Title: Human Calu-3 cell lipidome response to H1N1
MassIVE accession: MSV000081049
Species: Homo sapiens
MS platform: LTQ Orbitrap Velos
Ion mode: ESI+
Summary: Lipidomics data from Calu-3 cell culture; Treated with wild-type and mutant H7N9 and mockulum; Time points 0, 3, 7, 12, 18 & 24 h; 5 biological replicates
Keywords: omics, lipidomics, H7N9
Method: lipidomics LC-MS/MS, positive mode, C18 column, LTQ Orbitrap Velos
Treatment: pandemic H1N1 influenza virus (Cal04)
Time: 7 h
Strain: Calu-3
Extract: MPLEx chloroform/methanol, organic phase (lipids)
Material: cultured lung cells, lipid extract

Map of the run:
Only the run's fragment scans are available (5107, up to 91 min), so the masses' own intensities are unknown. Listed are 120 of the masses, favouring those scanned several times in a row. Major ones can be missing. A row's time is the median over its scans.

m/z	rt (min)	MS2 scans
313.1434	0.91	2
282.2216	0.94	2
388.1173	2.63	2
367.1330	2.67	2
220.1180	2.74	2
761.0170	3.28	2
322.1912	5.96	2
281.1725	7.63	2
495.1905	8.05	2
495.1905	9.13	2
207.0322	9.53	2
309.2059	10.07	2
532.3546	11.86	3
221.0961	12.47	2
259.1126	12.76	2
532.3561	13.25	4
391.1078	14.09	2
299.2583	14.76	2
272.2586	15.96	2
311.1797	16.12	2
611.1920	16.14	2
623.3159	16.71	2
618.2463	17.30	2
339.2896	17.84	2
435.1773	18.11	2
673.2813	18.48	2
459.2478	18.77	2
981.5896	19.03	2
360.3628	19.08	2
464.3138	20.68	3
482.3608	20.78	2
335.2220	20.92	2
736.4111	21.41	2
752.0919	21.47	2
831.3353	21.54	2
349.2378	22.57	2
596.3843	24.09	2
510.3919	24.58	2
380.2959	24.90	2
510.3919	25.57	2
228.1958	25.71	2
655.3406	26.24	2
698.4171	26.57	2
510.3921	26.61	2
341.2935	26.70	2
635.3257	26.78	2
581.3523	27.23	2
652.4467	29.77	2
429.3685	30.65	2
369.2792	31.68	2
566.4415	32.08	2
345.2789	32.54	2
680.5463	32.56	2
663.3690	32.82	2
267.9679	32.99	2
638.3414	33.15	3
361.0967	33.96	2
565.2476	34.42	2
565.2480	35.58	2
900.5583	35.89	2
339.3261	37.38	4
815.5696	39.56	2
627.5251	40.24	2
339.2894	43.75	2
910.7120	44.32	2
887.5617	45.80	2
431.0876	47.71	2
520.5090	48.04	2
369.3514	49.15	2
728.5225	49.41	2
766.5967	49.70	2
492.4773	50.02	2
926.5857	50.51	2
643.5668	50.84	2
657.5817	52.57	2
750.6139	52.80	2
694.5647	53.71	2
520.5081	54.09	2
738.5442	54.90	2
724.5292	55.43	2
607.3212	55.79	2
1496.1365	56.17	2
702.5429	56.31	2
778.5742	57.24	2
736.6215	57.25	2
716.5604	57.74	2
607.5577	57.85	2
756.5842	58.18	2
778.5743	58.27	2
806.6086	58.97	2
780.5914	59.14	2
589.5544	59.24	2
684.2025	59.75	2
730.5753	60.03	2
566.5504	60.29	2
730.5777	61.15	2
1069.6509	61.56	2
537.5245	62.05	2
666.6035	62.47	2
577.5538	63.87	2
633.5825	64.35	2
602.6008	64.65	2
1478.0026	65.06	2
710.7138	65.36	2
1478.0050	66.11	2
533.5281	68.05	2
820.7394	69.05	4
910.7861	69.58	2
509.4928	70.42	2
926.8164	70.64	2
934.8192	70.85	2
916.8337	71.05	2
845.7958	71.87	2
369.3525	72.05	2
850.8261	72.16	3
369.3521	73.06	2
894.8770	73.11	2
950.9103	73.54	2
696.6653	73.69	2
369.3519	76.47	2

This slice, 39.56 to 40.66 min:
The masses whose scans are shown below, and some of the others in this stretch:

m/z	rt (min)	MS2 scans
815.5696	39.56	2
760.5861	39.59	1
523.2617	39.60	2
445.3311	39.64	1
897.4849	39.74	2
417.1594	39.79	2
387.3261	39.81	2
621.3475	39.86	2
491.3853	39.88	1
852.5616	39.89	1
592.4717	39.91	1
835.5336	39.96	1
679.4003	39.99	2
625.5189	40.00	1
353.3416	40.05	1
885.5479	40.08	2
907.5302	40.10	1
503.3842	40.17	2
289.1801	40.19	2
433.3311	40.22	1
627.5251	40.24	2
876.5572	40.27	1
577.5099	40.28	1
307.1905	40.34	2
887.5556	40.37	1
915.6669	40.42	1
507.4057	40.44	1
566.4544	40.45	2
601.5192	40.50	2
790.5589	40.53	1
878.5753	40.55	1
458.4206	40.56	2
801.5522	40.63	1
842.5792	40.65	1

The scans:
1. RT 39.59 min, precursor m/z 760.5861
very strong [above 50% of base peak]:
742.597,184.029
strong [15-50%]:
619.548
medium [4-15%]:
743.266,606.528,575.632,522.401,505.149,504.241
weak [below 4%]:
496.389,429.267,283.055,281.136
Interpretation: The ion is C42H83NO8P+. This scan alone may not settle the call.

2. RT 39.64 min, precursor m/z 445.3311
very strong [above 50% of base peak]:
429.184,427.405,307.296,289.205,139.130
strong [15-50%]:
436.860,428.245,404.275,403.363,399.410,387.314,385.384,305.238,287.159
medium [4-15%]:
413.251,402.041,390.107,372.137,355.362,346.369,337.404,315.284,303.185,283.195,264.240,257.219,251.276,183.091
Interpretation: Best ion formula, uncertain: C28H45O4+. This scan alone may not settle the call. Much of the strong signal is not assigned to this ion.

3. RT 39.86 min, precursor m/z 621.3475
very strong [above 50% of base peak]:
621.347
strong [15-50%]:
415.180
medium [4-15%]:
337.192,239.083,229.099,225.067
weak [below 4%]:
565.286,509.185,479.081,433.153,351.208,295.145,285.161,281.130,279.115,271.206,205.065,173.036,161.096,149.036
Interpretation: Candidate ion formulas, none certain: C34H55O6P2+, score 0.47. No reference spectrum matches.

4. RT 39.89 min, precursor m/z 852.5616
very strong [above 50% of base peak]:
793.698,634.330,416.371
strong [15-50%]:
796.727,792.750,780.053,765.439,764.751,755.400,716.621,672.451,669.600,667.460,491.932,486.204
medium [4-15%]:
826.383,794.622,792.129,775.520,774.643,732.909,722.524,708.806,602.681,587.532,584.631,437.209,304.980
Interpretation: Best ion formula, uncertain: C43H83NO13P+. This ion alone may not settle the call.

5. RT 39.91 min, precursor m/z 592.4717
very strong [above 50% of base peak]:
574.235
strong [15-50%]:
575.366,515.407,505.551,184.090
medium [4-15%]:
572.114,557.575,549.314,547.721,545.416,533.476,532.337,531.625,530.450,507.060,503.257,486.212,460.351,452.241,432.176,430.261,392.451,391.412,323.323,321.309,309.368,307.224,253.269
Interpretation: Best ion formula, uncertain: C32H67NO6P+. This scan alone may not settle the call.

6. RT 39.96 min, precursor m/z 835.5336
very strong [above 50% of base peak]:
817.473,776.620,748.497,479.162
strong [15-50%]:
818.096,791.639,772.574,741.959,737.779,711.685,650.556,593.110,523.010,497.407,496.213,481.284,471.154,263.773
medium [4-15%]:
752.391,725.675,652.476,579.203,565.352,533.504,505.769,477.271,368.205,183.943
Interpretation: Best ion formula, uncertain: C48H76NaO10+. This scan alone may not settle the call. Much of the strong signal is not assigned to this ion.

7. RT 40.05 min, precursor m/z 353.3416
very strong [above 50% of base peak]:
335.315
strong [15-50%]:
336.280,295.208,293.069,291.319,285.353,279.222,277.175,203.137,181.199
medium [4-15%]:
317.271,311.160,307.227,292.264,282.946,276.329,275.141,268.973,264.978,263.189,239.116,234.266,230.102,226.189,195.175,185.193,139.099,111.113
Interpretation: The ion is C23H45O2+. This scan alone may not settle the call. Much of the strong signal is not assigned to this ion.

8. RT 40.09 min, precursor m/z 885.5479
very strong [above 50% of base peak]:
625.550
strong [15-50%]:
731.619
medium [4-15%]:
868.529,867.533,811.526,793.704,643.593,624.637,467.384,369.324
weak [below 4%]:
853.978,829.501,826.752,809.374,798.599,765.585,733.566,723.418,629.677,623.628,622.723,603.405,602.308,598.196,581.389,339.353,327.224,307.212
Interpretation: Tentatively the lipid PI 38:5 (C47H81O13P, [M+H]+). This scan alone may not settle the call.
Fragment ions: m/z 467.384 C25H56O5P+

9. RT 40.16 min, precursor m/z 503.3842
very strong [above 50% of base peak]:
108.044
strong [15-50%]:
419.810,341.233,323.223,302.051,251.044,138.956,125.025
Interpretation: Best ion formula, uncertain: C30H51N2O4+.

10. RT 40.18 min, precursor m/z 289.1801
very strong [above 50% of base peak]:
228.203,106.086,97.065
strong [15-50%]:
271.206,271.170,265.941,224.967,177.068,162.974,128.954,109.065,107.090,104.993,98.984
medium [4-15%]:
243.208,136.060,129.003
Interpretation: Best ion formula, uncertain: C18H25O3+. This scan alone may not settle the call.

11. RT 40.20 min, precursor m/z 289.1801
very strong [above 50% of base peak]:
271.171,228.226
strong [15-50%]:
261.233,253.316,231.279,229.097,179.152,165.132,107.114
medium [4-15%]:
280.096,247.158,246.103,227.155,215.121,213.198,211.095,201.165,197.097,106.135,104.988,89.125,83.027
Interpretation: The ion is C18H25O3+. Much of the strong signal is not assigned to this ion.

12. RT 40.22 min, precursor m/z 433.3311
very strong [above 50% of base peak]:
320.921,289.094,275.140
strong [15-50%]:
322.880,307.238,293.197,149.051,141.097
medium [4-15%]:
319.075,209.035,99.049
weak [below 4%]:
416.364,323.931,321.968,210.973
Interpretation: Best ion formula, uncertain: C27H45O4+. This scan alone may not settle the call. Much of the strong signal is not assigned to this ion.

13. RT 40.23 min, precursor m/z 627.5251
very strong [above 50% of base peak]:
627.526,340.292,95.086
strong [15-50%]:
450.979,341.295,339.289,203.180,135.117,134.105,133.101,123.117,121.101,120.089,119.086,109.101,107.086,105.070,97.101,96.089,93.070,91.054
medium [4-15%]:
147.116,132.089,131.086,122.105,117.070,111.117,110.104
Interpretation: Small ions: 147.116 C11H15+, 135.117 C10H15+, 133.101 C10H13+, 131.086 C10H11+, 123.117 C9H15+, 121.101 C9H13+, 119.086 C9H11+, 117.070 C9H9+, 111.117 C8H15+, 109.101 C8H13+, 107.086 C8H11+, 105.070 C8H9+, 97.101 C7H13+, 95.086 C7H11+, 93.070 C7H9+, 91.054 C7H7+. No formula scored well. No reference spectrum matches.

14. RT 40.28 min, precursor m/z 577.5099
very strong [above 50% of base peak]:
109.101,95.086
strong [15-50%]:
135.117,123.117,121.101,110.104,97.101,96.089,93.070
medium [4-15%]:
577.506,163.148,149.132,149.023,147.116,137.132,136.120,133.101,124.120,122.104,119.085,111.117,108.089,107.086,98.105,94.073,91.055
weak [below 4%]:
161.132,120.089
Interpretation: Small ions: 163.148 C12H19+, 149.132 C11H17+, 137.132 C10H17+, 135.117 C10H15+, 133.101 C10H13+, 123.117 C9H15+, 121.101 C9H13+, 111.117 C8H15+, 109.101 C8H13+, 107.086 C8H11+, 97.101 C7H13+, 95.086 C7H11+, 93.070 C7H9+, 91.055 C7H7+. Candidate ion formulas, none certain: C39H65N2O+, score 0.12. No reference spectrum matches.

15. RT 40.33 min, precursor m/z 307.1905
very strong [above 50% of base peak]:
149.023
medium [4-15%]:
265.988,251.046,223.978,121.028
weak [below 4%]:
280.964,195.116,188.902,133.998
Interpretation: Likely formula C18H26O4 ([M+H]+, ion C18H27O4+).
Possible structures for C18H26O4 [M+H]+ (probability): 28% Dipentyl phthalate, CCCCCOC(=O)c1ccccc1C(=O)OCCCCC | 5% Decyl hydrogen phthalate, CCCCCCCCCCOC(=O)c1ccccc1C(=O)O | 4% Monoisodecyl phthalate, CC(C)CCCCCCCOC(=O)c1ccccc1C(=O)O | 3% 1-O-butyl 2-O-hexyl benzene-1,2-dicarboxylate, CCCCCCOC(=O)c1ccccc1C(=O)OCCCC | 60% something else
Fragment ions: m/z 121.028 C7H5O2+ | m/z 149.023 C8H5O3+

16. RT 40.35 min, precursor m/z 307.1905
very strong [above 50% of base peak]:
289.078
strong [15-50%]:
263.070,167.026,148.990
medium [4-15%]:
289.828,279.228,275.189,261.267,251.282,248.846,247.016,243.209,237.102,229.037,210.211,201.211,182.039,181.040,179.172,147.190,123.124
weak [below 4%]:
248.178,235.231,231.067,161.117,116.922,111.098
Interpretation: The ion is C18H27O4+. This scan alone may not settle the call. Much of the strong signal is not assigned to this ion.

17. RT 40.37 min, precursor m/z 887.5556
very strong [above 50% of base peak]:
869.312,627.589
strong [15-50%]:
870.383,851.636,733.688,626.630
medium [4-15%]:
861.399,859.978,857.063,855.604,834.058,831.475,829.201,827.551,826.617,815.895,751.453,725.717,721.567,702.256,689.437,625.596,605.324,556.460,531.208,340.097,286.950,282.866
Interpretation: Best ion formula, uncertain: C47H82O13P+. What was isolated is the M+2 isotope of that ion.

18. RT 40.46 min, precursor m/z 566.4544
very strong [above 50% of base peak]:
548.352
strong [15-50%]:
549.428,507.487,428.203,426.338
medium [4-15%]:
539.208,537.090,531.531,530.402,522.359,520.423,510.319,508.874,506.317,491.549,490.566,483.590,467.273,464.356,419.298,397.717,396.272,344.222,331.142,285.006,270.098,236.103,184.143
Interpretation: The ion is C30H65NO6P+. This scan alone may not settle the call.

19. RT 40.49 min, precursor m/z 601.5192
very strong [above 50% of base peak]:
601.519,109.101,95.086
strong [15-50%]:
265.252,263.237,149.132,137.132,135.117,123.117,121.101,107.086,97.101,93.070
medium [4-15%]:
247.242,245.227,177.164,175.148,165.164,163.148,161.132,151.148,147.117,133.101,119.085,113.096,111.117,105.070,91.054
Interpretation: Likely formula C39H70O5 ([M+H-H2O]+, ion C39H69O4+).
Fragment ions: m/z 91.054 C7H7+ | m/z 93.070 C7H9+ | m/z 95.086 C7H11+ | m/z 97.101 C7H13+ | m/z 105.070 C8H9+ | m/z 107.086 C8H11+ | m/z 109.101 C8H13+ | m/z 111.117 C8H15+ | m/z 113.096 C7H13O+ | m/z 119.085 C9H11+ | m/z 121.101 C9H13+ | m/z 123.117 C9H15+ | m/z 133.101 C10H13+ | m/z 135.117 C10H15+ | m/z 137.132 C10H17+ | m/z 147.117 C11H15+ | m/z 149.132 C11H17+ | m/z 151.148 C11H19+ | m/z 161.132 C12H17+ | m/z 163.148 C12H19+ | m/z 165.164 C12H21+ | m/z 175.148 C13H19+ | m/z 177.164 C13H21+ | m/z 245.227 C18H29+ | m/z 247.242 C18H31+ | m/z 263.237 C18H31O+ | m/z 265.252 C18H33O+ | m/z 601.519 precursor

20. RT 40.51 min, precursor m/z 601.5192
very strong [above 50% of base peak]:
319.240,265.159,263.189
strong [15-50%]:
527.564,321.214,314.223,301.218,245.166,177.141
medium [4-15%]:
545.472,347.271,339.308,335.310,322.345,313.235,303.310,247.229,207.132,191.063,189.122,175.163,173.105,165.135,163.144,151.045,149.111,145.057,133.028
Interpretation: Best ion formula, uncertain: C39H69O4+. This scan alone may not settle the call.

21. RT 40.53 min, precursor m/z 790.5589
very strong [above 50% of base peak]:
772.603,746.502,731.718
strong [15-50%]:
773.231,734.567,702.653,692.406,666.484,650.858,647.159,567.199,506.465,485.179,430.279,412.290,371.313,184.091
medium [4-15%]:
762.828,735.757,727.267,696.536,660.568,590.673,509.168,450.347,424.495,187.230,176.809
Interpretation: Best ion formula, uncertain: C42H81NO10P+. This scan alone may not settle the call.

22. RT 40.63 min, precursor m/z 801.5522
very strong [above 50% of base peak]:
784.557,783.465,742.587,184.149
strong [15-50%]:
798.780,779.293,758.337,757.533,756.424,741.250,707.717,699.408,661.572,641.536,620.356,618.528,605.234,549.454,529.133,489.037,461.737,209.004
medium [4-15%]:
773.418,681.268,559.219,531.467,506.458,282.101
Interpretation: Best ion formula, uncertain: C48H73N4O6+. This ion alone may not settle the call.

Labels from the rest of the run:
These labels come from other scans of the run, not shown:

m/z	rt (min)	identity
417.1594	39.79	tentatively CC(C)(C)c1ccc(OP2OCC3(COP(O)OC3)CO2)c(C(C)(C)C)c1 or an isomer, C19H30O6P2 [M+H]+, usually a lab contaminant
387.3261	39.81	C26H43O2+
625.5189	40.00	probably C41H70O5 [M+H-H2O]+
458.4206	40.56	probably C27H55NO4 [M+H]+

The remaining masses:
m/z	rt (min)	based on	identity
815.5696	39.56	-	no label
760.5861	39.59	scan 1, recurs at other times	probably C42H83NO8P+ (perhaps background, or a peak's tail)
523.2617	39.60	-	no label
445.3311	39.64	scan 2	tentatively C28H45O4+ (the spectrum may be mixed)
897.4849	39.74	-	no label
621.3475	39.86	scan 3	no label
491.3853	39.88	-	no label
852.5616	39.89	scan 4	tentatively C43H83NO13P+
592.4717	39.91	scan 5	tentatively C32H67NO6P+
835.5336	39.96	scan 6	tentatively C48H76NaO10+ (the spectrum may be mixed)
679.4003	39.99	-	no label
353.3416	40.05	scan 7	probably C23H45O2+ (the spectrum may be mixed)
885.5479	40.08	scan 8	tentatively PI 38:5, C47H81O13P [M+H]+
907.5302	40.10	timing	probably [M+Na]+ of the molecule that gives 885.5479 (tentatively PI 38:5)
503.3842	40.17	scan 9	tentatively C30H51N2O4+
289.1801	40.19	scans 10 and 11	tentatively C18H25O3+
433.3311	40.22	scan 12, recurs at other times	tentatively C27H45O4+ (the spectrum may be mixed) (perhaps background, or a peak's tail)
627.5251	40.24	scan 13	no label
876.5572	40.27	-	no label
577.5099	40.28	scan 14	no label
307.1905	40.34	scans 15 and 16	probably C18H26O4 [M+H]+
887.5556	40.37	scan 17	perhaps an isotope peak of C47H82O13P+
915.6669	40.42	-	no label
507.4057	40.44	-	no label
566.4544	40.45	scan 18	probably C30H65NO6P+
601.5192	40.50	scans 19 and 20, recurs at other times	probably C39H70O5 [M+H-H2O]+ (perhaps background, or a peak's tail)
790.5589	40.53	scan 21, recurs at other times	tentatively C42H81NO10P+ (perhaps background, or a peak's tail)
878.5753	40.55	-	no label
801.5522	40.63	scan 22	tentatively C48H73N4O6+
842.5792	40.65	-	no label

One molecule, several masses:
- At 40.08 min, 2 masses probably come from one molecule, tentatively PI 38:5 (C47H81O13P): 885.5479 [M+H]+ and 907.5302 [M+Na]+.